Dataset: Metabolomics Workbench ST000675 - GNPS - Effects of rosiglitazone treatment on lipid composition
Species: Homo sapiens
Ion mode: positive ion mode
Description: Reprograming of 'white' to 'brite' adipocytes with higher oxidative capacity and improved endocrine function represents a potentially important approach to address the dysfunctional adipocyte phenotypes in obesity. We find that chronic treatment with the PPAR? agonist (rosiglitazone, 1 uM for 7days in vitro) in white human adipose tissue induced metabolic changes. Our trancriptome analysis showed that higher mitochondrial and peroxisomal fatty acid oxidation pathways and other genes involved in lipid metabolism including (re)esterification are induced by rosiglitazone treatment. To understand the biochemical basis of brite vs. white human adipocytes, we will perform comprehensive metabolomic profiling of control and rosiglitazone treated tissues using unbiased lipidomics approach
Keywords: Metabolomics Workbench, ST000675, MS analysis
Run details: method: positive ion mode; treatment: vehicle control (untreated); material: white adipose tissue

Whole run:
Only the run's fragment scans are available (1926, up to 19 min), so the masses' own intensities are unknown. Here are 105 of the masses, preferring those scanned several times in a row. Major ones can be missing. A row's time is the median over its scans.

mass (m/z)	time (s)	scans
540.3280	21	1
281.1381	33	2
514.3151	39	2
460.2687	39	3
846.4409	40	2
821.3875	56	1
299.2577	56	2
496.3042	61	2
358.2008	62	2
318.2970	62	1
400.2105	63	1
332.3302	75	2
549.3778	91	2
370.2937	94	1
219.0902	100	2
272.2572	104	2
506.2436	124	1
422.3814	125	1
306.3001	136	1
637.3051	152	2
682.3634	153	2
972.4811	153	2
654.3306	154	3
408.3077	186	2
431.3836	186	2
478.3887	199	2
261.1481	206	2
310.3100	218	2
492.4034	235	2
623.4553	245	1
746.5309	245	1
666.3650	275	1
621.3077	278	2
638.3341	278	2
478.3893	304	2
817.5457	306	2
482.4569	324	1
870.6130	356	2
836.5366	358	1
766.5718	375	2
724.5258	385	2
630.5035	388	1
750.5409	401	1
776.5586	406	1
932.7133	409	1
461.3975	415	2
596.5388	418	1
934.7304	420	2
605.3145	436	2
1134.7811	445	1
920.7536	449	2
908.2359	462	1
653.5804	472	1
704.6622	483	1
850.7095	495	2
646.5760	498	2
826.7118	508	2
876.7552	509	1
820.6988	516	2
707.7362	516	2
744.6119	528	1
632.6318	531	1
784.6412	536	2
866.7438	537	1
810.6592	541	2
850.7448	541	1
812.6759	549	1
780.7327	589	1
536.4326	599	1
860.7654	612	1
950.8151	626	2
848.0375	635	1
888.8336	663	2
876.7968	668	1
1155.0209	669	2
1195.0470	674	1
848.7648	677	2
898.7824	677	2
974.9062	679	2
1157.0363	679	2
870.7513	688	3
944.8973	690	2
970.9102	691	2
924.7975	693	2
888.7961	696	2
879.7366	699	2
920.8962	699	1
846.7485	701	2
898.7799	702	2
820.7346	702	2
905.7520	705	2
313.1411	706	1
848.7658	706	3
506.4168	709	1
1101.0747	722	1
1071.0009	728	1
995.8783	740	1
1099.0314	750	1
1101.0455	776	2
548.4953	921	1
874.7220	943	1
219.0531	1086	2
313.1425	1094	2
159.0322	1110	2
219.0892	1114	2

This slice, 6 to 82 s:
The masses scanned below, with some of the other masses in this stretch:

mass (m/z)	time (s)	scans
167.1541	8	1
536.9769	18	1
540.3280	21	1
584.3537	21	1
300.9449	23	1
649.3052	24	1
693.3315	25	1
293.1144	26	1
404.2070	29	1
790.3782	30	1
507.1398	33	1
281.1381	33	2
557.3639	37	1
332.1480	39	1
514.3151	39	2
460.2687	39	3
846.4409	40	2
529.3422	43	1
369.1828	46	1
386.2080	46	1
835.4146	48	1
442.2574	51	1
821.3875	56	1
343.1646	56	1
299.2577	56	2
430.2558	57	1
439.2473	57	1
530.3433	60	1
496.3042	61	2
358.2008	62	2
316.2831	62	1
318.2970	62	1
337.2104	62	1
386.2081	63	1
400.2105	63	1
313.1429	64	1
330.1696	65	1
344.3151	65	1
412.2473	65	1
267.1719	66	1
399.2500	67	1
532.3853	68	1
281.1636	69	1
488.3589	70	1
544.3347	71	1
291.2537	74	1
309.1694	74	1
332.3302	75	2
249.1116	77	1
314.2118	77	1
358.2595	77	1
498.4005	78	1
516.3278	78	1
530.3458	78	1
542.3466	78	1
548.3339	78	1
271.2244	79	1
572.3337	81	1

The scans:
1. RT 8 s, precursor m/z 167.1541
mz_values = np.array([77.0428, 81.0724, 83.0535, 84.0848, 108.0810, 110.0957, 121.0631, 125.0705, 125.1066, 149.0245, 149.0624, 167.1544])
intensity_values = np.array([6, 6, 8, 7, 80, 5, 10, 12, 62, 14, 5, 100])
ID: Best ion formula, uncertain: C10H19N2+. The call may need more than this one scan.
Peaks: 108.0810 C7H10N+; 110.0957 C7H12N+; 125.1066 C7H13N2+; 167.1544 precursor

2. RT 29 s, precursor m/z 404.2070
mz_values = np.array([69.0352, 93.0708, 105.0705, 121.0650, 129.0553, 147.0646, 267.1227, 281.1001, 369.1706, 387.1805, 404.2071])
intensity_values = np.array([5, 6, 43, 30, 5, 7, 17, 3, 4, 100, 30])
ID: C22H30NO6+; most likely C22H26O6 as [M+NH4]+. No structure assigned.
Peaks: 93.0708 C7H9+; 105.0705 C8H9+; 121.0650 C8H9O+; 129.0553 C6H9O3+; 147.0646 C6H11O4+; 267.1227 C14H19O5+; 387.1805 C22H27O6+; 404.2071 precursor
Chance of each structure for C22H26O6 [M+NH4]+: 47% Cc1ccc(C2OC3COC(c4ccc(C)cc4)OC3C(C(O)CO)O2)cc1; 6% Cc1cccc(C2OC3COC(c4cccc(C)c4)OC3C(C(O)CO)O2)c1; 5% Cc1ccccc1C1OC2COC(c3ccccc3C)OC2C(C(O)CO)O1; 4% Cc1ccc(C2OCC(C3OC(c4ccc(C)cc4)OC3C(O)CO)O2)cc1; 38% not listed

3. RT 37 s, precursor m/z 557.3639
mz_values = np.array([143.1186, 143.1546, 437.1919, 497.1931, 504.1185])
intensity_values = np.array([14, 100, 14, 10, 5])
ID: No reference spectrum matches. No confident formula. Low-mass fragments fit 143.1546 C8H19N2+, 143.1186 C7H15N2O+.

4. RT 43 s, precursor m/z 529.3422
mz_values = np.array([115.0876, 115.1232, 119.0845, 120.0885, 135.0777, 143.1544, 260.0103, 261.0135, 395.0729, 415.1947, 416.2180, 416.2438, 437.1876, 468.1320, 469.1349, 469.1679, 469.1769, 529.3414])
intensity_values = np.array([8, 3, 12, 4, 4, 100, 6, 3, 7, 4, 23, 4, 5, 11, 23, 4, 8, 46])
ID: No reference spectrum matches. No confident formula. Low-mass fragments fit 143.1544 C8H19N2+, 115.0876 C5H11N2O+.

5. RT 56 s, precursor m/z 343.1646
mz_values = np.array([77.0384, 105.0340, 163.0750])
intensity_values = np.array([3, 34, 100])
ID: C19H23N2O4+; most likely C19H22N2O4 as [M+H]+. No structure assigned.
Peaks: 105.0340 C7H5O+; 163.0750 C10H11O2+

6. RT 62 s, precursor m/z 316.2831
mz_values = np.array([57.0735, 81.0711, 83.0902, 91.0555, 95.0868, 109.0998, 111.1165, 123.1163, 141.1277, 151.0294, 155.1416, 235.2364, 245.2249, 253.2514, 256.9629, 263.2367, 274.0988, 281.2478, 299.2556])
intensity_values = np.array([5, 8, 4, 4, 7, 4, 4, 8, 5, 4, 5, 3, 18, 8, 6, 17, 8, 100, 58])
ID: C18H38NO3+; most likely C18H34O3 as [M+NH4]+. No structure assigned. Likely class: Fatty Acyls.
Peaks: 81.0711 C6H9+; 95.0868 C7H11+; 111.1165 C8H15+; 123.1163 C9H15+; 141.1277 C9H17O+; 245.2249 C18H29+; 253.2514 C17H33O+; 263.2367 C18H31O+; 281.2478 C18H33O2+
Chance of each structure for C18H34O3 [M+NH4]+: 19% 10-Oxooctadecanoic acid, CCCCCCCCC(=O)CCCCCCCCC(=O)O; 13% FA 18:1+1O, CCCCCCCCC1OC1CCCCCCCC(=O)O; 10% 9-Oxooctadecanoic acid, CCCCCCCCCC(=O)CCCCCCCC(=O)O; 3% 8-oxo-octadecanoic acid, CCCCCCCCCCC(=O)CCCCCCC(=O)O; 3% 12-Oxooctadecanoic acid, CCCCCCC(=O)CCCCCCCCCCC(=O)O; 52% not listed

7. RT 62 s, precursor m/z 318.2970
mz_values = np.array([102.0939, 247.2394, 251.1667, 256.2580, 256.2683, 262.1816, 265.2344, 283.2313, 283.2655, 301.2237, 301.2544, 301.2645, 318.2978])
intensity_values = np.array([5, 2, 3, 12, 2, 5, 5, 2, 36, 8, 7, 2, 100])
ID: Best ion formula, uncertain: C18H40NO3+. A better scan would help confirm this.

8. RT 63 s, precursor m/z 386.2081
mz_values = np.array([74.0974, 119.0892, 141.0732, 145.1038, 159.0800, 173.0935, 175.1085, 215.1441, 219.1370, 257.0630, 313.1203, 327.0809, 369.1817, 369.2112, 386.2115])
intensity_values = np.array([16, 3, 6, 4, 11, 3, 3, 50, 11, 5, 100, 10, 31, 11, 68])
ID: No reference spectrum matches. Candidate ion formulas, none certain: C18H32N3O4S+ 0.53; C21H28N3O4+ 0.20. Under C18H32N3O4S+: assigned ions: 369.1817 C18H29N2O4S+, 313.1203 C14H21N2O4S+, 219.1370 C14H19O2+, 215.1441 C15H19O+, 159.0800 C11H11O+, 141.0732 C8H13S+, 74.0974 C4H12N+. Losses from the precursor: NH3 to 369.1817.

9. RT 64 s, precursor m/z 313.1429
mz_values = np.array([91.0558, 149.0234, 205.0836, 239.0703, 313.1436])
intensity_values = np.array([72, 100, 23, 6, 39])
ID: Likely Benzyl butyl phthalate, CCCCOC(=O)c1ccccc1C(=O)OCc1ccccc1 or a close isomer (C19H20O4, [M+H]+). Likely class: Benzene and substituted derivatives.
Peaks: 149.0234 C8H5O3+; 239.0703 C15H11O3+; 313.1436 precursor
Chance of each structure for C19H20O4 [M+H]+: 45% Benzyl butyl phthalate, CCCCOC(=O)c1ccccc1C(=O)OCc1ccccc1; 55% not listed

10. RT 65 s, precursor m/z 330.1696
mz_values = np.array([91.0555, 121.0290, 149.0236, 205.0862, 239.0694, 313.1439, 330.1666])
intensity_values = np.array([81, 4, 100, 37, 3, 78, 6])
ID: Appears at about the same time as scan 9, and the two masses fit one molecule, C19H20O4, as [M+H]+ there and [M+NH4]+ here. Benzyl butyl phthalate, CCCCOC(=O)c1ccccc1C(=O)OCc1ccccc1 or a close isomer (C19H20O4, [M+NH4]+). Likely class: Benzene and substituted derivatives.
Peaks: 91.0555 C7H7+; 149.0236 C8H5O3+; 205.0862 C12H13O3+; 313.1439 C19H21O4+; 330.1666 precursor

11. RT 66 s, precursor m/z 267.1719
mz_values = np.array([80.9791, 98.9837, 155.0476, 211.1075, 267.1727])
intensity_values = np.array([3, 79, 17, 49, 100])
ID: Best structure, with high confidence: Tributyl phosphate, CCCCOP(=O)(OCCCC)OCCCC (C12H27O4P, [M+H]+). Likely class: Organic phosphoric acids and derivatives.
Peaks: 98.9837 H4O4P+; 155.0476 C4H12O4P+; 267.1727 precursor
Chance of each structure for C12H27O4P [M+H]+: 92% Tributyl phosphate, CCCCOP(=O)(OCCCC)OCCCC; 8% not listed

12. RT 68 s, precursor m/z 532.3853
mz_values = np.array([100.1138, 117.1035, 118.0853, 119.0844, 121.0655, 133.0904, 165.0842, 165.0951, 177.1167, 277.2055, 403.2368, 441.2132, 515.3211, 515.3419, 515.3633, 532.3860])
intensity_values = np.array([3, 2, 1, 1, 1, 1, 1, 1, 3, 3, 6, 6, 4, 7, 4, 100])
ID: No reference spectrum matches. No confident formula. Losses from the precursor: NH3 to 515.3633. Low-mass fragments fit 121.0655 C8H9O+, 118.0853 C5H12NO2+, 117.1035 C5H13N2O+.

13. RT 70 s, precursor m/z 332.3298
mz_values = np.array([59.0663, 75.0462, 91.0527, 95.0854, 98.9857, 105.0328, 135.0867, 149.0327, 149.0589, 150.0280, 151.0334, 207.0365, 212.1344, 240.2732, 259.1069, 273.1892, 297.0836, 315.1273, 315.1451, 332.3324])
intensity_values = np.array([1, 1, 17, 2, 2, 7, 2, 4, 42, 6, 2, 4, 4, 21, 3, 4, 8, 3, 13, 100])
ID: Ion formula C23H42N+; adduct and structure open. A better scan would help confirm this.

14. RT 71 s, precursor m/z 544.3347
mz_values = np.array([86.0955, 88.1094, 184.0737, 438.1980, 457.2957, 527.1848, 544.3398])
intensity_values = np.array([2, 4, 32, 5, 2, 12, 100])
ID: A weak lead: LPC 20:4, C28H50NO7P, [M+H]+.
Peaks: 86.0955 C5H12N+; 184.0737 C5H15NO4P+; 544.3398 precursor

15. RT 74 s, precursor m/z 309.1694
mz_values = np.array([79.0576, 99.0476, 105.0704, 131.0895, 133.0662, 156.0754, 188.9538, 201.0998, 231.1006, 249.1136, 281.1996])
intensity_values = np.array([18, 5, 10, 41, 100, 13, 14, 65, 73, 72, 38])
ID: Best ion formula, uncertain: C17H25O5+. A better scan would help confirm this.

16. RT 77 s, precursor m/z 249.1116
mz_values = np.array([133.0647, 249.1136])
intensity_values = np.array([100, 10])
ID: Best ion formula, uncertain: C14H17O4+. A better scan would help confirm this.
Peaks: 133.0647 C9H9O+; 249.1136 precursor

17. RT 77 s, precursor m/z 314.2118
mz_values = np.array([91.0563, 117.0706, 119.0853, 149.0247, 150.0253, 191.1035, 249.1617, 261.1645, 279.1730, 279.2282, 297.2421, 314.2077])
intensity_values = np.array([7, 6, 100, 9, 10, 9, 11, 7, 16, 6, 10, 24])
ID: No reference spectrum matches. Candidate ion formulas, none certain: C20H28NO2+ 0.36. Low-mass fragments fit 119.0853 C9H11+, 117.0706 C9H9+.

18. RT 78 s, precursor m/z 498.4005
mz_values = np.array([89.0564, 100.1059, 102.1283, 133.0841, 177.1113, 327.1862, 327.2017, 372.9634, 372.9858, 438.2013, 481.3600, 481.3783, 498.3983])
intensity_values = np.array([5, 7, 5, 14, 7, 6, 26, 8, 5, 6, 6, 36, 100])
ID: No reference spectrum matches. No confident formula. Losses from the precursor: NH3 to 481.3783. Low-mass fragments fit 102.1283 C6H16N+.

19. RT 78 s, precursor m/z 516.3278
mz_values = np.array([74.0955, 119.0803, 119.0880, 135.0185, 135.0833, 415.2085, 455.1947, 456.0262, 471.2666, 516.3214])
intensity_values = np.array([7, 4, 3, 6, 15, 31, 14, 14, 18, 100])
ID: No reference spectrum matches. No confident formula. Low-mass fragments fit 119.0803 C4H11N2O2+, 74.0955 C4H12N+.

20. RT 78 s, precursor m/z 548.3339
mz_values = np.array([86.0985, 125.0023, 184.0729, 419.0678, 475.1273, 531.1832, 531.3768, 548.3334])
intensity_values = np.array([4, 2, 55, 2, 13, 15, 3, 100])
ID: Best ion formula, uncertain: C27H51NO8P+. A better scan would help confirm this.
Peaks: 184.0729 C5H15NO4P+; 548.3334 precursor

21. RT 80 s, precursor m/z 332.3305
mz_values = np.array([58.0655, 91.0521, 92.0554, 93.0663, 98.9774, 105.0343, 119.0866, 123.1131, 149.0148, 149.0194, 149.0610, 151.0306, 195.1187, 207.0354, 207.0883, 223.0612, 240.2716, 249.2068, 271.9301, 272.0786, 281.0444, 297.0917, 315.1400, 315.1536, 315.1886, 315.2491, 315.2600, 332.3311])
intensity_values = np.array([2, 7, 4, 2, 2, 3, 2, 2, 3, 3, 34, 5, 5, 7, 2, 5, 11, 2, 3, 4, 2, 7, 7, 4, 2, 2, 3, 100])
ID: Best ion formula, uncertain: C23H42N+.

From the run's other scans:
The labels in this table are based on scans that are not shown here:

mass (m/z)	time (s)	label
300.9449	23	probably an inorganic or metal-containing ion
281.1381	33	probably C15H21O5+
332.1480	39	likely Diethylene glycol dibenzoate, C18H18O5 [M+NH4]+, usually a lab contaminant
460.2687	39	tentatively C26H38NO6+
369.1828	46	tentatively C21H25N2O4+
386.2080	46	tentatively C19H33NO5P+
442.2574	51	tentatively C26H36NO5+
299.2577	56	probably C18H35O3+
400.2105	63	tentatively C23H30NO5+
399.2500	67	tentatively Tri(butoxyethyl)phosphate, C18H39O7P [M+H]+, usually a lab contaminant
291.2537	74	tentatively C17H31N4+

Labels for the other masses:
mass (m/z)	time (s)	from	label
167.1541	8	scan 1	tentatively C10H19N2+
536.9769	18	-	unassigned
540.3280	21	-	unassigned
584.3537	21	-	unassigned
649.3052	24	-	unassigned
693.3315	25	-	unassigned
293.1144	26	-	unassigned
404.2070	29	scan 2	probably C22H26O6 [M+NH4]+
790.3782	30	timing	probably [2M+NH4]+ of the molecule that gives 404.2070 (C22H26O6)
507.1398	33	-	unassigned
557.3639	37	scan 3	unassigned
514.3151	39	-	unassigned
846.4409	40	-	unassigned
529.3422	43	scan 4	unassigned
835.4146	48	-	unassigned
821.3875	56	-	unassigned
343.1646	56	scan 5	probably C19H22N2O4 [M+H]+
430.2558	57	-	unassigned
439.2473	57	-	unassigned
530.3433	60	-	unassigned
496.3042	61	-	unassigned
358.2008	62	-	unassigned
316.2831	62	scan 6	probably C18H34O3 [M+NH4]+
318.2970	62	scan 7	tentatively C18H40NO3+
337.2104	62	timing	probably [M+K]+ of the molecule that gives 316.2831 (C18H34O3)
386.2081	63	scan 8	unassigned
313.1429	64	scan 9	likely Benzyl butyl phthalate or an isomer, C19H20O4 [M+H]+, usually a lab contaminant
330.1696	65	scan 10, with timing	probably [M+NH4]+ of the molecule that gives 313.1429 (likely Benzyl butyl phthalate or an isomer), usually a lab contaminant
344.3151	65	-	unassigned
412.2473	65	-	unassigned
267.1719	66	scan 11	Tributyl phosphate, C12H27O4P [M+H]+, usually a lab contaminant
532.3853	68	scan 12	unassigned
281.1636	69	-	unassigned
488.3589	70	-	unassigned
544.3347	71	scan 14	tentatively LPC 20:4, C28H50NO7P [M+H]+
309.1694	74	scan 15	tentatively C17H25O5+
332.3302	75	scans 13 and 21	probably C23H42N+
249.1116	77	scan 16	tentatively C14H17O4+
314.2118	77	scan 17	unassigned
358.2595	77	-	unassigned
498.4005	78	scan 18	unassigned
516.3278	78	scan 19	unassigned
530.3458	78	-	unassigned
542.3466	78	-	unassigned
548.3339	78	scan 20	tentatively C27H51NO8P+
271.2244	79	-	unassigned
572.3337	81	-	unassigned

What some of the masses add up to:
- At 29 s, 2 masses probably come from one molecule, C22H26O6: 404.2070 [M+NH4]+ and 790.3782 [2M+NH4]+.
- At 62 s, 2 masses probably come from one molecule, C18H34O3: 316.2831 [M+NH4]+ and 337.2104 [M+K]+.
- At 64 s, 2 masses probably come from one molecule, likely Benzyl butyl phthalate or an isomer (C19H20O4), usually a lab contaminant: 313.1429 [M+H]+ and 330.1696 [M+NH4]+.